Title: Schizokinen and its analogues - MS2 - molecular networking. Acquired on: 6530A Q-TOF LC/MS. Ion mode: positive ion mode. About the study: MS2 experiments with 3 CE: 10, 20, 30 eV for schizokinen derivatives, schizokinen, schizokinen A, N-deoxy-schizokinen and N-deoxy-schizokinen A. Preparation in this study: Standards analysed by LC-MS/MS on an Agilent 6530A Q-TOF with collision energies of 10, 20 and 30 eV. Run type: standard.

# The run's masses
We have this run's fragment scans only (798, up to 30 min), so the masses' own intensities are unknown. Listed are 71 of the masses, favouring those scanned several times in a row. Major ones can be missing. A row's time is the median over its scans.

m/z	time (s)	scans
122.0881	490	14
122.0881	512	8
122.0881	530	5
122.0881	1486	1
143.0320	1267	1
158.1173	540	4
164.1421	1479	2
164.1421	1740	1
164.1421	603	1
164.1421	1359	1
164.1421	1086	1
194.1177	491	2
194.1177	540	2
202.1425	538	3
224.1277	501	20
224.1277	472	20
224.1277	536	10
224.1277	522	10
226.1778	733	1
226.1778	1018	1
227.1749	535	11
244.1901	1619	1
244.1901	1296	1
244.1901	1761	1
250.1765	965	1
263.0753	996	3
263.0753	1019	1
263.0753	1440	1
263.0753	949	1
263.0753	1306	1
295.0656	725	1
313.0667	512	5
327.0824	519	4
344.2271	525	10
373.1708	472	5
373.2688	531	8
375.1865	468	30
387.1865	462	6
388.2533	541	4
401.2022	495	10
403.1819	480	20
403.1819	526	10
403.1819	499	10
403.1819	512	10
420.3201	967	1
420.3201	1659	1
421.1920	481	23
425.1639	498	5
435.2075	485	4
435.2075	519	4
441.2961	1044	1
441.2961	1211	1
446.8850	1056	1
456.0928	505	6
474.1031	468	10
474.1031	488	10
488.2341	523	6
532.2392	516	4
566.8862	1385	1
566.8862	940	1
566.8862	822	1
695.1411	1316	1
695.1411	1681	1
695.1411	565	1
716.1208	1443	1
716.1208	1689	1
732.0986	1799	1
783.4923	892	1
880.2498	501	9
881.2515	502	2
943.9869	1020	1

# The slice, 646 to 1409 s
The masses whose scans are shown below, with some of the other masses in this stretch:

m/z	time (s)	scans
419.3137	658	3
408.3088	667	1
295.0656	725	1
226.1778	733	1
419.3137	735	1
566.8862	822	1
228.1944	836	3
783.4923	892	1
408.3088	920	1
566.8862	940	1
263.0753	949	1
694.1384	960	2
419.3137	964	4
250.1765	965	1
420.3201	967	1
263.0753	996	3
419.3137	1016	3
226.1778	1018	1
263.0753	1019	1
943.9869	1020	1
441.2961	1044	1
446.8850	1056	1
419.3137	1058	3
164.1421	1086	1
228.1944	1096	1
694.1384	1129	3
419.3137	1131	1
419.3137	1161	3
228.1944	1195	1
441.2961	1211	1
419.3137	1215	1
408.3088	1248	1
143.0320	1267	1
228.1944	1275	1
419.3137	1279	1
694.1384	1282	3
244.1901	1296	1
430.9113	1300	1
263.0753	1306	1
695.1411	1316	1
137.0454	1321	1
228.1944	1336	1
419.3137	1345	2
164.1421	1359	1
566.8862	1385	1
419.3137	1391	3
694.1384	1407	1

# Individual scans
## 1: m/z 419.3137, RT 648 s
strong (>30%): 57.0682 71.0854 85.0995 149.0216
Ion formula C26H43O4+; adduct and structure open. This scan alone may not settle the call. Some main peaks are unassigned, so the spectrum may be mixed.

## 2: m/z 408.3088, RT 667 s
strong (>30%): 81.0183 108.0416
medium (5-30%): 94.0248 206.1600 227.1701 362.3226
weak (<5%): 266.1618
Tentative formulas, best first: C24H42NO4+, score 0.14.

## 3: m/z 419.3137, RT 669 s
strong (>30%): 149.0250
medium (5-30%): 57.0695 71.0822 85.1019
Ion formula C26H43O4+; adduct and structure open. This scan alone may not settle the call. Some main peaks are unassigned, so the spectrum may be mixed.

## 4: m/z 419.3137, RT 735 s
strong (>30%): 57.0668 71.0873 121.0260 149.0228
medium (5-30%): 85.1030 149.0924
Neutral formula C26H42O4 ([M+H]+); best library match Diisononyl phthalate, SMILES C(CCCCCC(C)C)OC(=O)c1ccccc1C(=O)OCCCCCCC(C)C. Stereochemistry is not determined.
Peak assignments: m/z 149.0228 C8H5O3+

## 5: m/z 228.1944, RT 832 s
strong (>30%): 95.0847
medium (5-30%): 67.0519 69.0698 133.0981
Tentative composition C13H26NO2+.
Peak assignments: m/z 69.0698 C5H9+; m/z 95.0847 C7H11+

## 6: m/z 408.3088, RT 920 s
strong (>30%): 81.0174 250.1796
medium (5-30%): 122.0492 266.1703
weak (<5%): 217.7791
Tentative composition C24H42NO4+.
Peak assignments: m/z 250.1796 C15H24NO2+
Structure candidates for C24H38O4 [M+NH4]+, most likely first: Dioctyl Phthalate, CCCCCCCCOC(=O)c1ccccc1C(=O)OCCCCCCCC: 11%; other: 89%

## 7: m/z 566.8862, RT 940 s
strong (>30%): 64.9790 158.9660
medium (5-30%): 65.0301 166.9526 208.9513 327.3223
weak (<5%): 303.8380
Reads as salt cluster ion.

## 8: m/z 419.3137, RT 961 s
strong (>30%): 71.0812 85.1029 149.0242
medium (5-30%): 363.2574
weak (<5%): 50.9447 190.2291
Tentative composition C26H43O4+. This scan alone may not settle the call.

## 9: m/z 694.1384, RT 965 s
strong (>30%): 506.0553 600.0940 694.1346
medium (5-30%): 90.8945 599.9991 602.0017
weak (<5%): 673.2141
Tentative formulas, best first: C33H28NO16+, score 0.41.

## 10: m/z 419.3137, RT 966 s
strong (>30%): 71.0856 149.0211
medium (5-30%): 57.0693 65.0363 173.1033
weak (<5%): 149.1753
Ion formula C26H43O4+; adduct and structure open. This scan alone may not settle the call. Some main peaks are unassigned, so the spectrum may be mixed.

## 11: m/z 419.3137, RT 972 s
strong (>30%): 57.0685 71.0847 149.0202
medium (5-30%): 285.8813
Ion formula C26H43O4+; adduct and structure open. This scan alone may not settle the call.

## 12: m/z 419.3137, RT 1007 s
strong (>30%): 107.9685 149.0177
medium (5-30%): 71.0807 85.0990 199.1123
Likely formula C26H42O4 ([M+H]+, ion C26H43O4+). Some main peaks are unassigned, so the spectrum may be mixed.

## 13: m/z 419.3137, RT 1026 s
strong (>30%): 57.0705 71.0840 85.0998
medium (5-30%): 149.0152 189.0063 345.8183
Tentatively Diisononyl phthalate, CC(C)CCCCCCOC(=O)c1ccccc1C(=O)OCCCCCCC(C)C or a related isomer (C26H42O4, [M+H]+). This scan alone may not settle the call.
Peak assignments: m/z 57.0705 C4H9+; m/z 85.0998 C6H13+
Structure candidates for C26H42O4 [M+H]+, most likely first: Diisononyl phthalate, CC(C)CCCCCCOC(=O)c1ccccc1C(=O)OCCCCCCC(C)C: 30%; Bis(3,5,5-trimethylhexyl) phthalate, CC(CCOC(=O)c1ccccc1C(=O)OCCC(C)CC(C)(C)C)CC(C)(C)C: 6%; bis(2,4-dimethylheptyl) benzene-1,2-dicarboxylate, CCCC(C)CC(C)COC(=O)c1ccccc1C(=O)OCC(C)CC(C)CCC: 3%; Dinonyl phthalate, CCCCCCCCCOC(=O)c1ccccc1C(=O)OCCCCCCCCC: 3%; other: 58%

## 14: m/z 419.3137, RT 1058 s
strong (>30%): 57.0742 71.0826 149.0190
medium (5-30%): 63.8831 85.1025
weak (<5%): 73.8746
Ion formula C26H43O4+; adduct and structure open. This scan alone may not settle the call. Some main peaks are unassigned, so the spectrum may be mixed.

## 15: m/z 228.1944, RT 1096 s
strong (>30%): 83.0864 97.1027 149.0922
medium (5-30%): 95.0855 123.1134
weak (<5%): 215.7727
Tentative composition C13H26NO2+.

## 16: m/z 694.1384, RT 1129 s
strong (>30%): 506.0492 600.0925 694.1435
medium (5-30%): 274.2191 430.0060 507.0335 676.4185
Tentative composition C36H31N3O6P3+. This scan alone may not settle the call.

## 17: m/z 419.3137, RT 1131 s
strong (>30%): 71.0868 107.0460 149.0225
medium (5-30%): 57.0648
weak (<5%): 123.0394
Likely formula C26H42O4 ([M+H]+, ion C26H43O4+).

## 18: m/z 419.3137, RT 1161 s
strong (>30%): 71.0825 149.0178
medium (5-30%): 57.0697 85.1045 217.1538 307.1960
Ion formula C26H43O4+; adduct and structure open. This scan alone may not settle the call. Some main peaks are unassigned, so the spectrum may be mixed.

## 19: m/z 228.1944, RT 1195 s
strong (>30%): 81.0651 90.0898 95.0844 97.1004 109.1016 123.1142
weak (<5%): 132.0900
Fragments with one fitting formula: 97.1004 C7H13+, 95.0844 C7H11+.

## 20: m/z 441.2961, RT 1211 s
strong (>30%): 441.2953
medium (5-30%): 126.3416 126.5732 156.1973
Ion formula C26H42NaO4+; adduct and structure open. This ion alone may not settle the call.

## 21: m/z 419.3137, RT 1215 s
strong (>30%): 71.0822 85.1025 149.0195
Ion formula C26H43O4+; adduct and structure open. This scan alone may not settle the call. Some main peaks are unassigned, so the spectrum may be mixed.

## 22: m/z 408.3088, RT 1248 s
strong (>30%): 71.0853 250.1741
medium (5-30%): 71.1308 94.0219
Tentative composition C24H42NO4+. Some main peaks are unassigned, so the spectrum may be mixed.

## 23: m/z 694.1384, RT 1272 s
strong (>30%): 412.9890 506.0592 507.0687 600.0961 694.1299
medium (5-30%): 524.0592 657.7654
Tentative composition C36H31N3O6P3+. This scan alone may not settle the call.
Peak assignments: m/z 600.0961 C30H25N3O5P3+ loss of C6H6O
Structure candidates for C36H30N3O6P3 [M+H]+, most likely first: c1ccc(OP2(Oc3ccccc3)=NP(Oc3ccccc3)(Oc3ccccc3)=NP(Oc3ccccc3)(Oc3ccccc3)=N2)cc1: 34%; other: 66%

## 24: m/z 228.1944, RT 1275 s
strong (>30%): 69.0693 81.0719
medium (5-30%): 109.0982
Tentative composition C13H26NO2+.
Peak assignments: m/z 69.0693 C5H9+

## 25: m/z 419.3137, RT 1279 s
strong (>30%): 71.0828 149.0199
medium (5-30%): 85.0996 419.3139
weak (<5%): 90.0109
Ion formula C26H43O4+; adduct and structure open. This scan alone may not settle the call. Some main peaks are unassigned, so the spectrum may be mixed.

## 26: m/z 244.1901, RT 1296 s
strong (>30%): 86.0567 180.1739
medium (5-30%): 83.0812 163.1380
Ion formula C13H26NO3+; adduct and structure open.
Peak assignments: m/z 180.1739 C12H22N+ loss of CH2O2 + H2O

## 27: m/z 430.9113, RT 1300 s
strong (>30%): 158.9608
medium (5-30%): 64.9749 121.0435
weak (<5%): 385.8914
Reads as salt cluster ion.

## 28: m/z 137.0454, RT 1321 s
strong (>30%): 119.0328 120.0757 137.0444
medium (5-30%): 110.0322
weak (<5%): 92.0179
Tentative composition C5H5N4O+.

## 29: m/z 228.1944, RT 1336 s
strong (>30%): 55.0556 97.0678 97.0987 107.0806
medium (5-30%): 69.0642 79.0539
Tentative composition C13H26NO2+. Some main peaks are unassigned, so the spectrum may be mixed.

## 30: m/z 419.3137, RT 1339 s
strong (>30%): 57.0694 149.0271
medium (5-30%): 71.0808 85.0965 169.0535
[M+H]+ of C26H42O4; probably Diisononyl phthalate, CC(C)CCCCCCOC(=O)c1ccccc1C(=O)OCCCCCCC(C)C or a near isomer. Class: Benzene and substituted derivatives. This scan alone may not settle the call.
Peak assignments: m/z 57.0694 C4H9+
Structure candidates for C26H42O4 [M+H]+, most likely first: Diisononyl phthalate, CC(C)CCCCCCOC(=O)c1ccccc1C(=O)OCCCCCCC(C)C: 26%; Dinonyl phthalate, CCCCCCCCCOC(=O)c1ccccc1C(=O)OCCCCCCCCC: 3%; other: 71%

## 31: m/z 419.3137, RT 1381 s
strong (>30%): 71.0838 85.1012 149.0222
[M+H]+ of C26H42O4; probably Diisononyl phthalate, CC(C)CCCCCCOC(=O)c1ccccc1C(=O)OCCCCCCC(C)C or a near isomer.
Peak assignments: m/z 85.1012 C6H13+; m/z 149.0222 C8H5O3+
Structure candidates for C26H42O4 [M+H]+, most likely first: Diisononyl phthalate, CC(C)CCCCCCOC(=O)c1ccccc1C(=O)OCCCCCCC(C)C: 21%; Bis(3,5,5-trimethylhexyl) phthalate, CC(CCOC(=O)c1ccccc1C(=O)OCCC(C)CC(C)(C)C)CC(C)(C)C: 9%; bis(2,4-dimethylheptyl) benzene-1,2-dicarboxylate, CCCC(C)CC(C)COC(=O)c1ccccc1C(=O)OCC(C)CC(C)CCC: 5%; Dinonyl phthalate, CCCCCCCCCOC(=O)c1ccccc1C(=O)OCCCCCCCCC: 4%; other: 61%

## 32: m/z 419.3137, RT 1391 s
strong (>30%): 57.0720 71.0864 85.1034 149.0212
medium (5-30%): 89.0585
Ion formula C26H43O4+; adduct and structure open. Some main peaks are unassigned, so the spectrum may be mixed.

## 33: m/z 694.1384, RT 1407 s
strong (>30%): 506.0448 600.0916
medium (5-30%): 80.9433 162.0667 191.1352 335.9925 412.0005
Tentative composition C36H31N3O6P3+. This scan alone may not settle the call.

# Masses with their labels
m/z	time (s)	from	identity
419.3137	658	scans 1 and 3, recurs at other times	probably C26H43O4+ (the spectrum may be mixed) (perhaps background, or a peak's tail)
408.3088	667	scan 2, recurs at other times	unassigned (perhaps background, or a peak's tail)
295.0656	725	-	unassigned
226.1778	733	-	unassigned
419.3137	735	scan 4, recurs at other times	putatively Diisononyl phthalate or an isomer, C26H42O4 [M+H]+, usually a lab contaminant (perhaps background, or a peak's tail)
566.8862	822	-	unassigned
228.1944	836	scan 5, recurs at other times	tentatively C13H26NO2+ (perhaps background, or a peak's tail)
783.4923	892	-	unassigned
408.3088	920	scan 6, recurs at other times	tentatively C24H42NO4+ (perhaps background, or a peak's tail)
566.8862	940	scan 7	probably a salt cluster ion
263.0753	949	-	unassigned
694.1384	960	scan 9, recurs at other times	unassigned (perhaps background, or a peak's tail)
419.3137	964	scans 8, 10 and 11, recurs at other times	tentatively C26H43O4+ (perhaps background, or a peak's tail)
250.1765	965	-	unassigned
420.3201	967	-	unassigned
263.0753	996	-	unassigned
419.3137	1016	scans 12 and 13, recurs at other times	tentatively Diisononyl phthalate or an isomer, C26H42O4 [M+H]+, usually a lab contaminant (perhaps background, or a peak's tail)
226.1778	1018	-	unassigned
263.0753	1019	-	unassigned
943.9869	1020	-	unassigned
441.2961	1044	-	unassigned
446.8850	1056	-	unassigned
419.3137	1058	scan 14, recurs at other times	probably C26H43O4+ (the spectrum may be mixed) (perhaps background, or a peak's tail)
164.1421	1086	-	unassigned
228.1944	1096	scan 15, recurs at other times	tentatively C13H26NO2+ (perhaps background, or a peak's tail)
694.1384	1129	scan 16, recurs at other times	tentatively C36H31N3O6P3+ (perhaps background, or a peak's tail)
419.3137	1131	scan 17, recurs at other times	probably C26H42O4 [M+H]+ (perhaps background, or a peak's tail)
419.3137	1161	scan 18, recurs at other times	probably C26H43O4+ (the spectrum may be mixed) (perhaps background, or a peak's tail)
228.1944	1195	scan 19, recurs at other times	unassigned (perhaps background, or a peak's tail)
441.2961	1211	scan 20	probably C26H42NaO4+
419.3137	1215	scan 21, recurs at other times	probably C26H43O4+ (the spectrum may be mixed) (perhaps background, or a peak's tail)
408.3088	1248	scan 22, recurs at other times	tentatively C24H42NO4+ (the spectrum may be mixed) (perhaps background, or a peak's tail)
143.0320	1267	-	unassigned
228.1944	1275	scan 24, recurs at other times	tentatively C13H26NO2+ (perhaps background, or a peak's tail)
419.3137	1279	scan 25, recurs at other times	probably C26H43O4+ (the spectrum may be mixed) (perhaps background, or a peak's tail)
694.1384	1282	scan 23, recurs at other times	tentatively C36H31N3O6P3+ (perhaps background, or a peak's tail)
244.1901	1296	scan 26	C13H26NO3+
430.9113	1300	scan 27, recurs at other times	probably a salt cluster ion (perhaps background, or a peak's tail)
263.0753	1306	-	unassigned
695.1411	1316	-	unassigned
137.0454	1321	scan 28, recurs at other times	tentatively C5H5N4O+ (perhaps background, or a peak's tail)
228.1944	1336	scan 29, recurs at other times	tentatively C13H26NO2+ (the spectrum may be mixed) (perhaps background, or a peak's tail)
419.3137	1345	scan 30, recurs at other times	likely Diisononyl phthalate or an isomer, C26H42O4 [M+H]+, usually a lab contaminant (perhaps background, or a peak's tail)
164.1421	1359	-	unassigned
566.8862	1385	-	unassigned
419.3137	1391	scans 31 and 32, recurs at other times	likely Diisononyl phthalate or an isomer, C26H42O4 [M+H]+, usually a lab contaminant (perhaps background, or a peak's tail)
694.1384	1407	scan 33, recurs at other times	tentatively C36H31N3O6P3+ (perhaps background, or a peak's tail)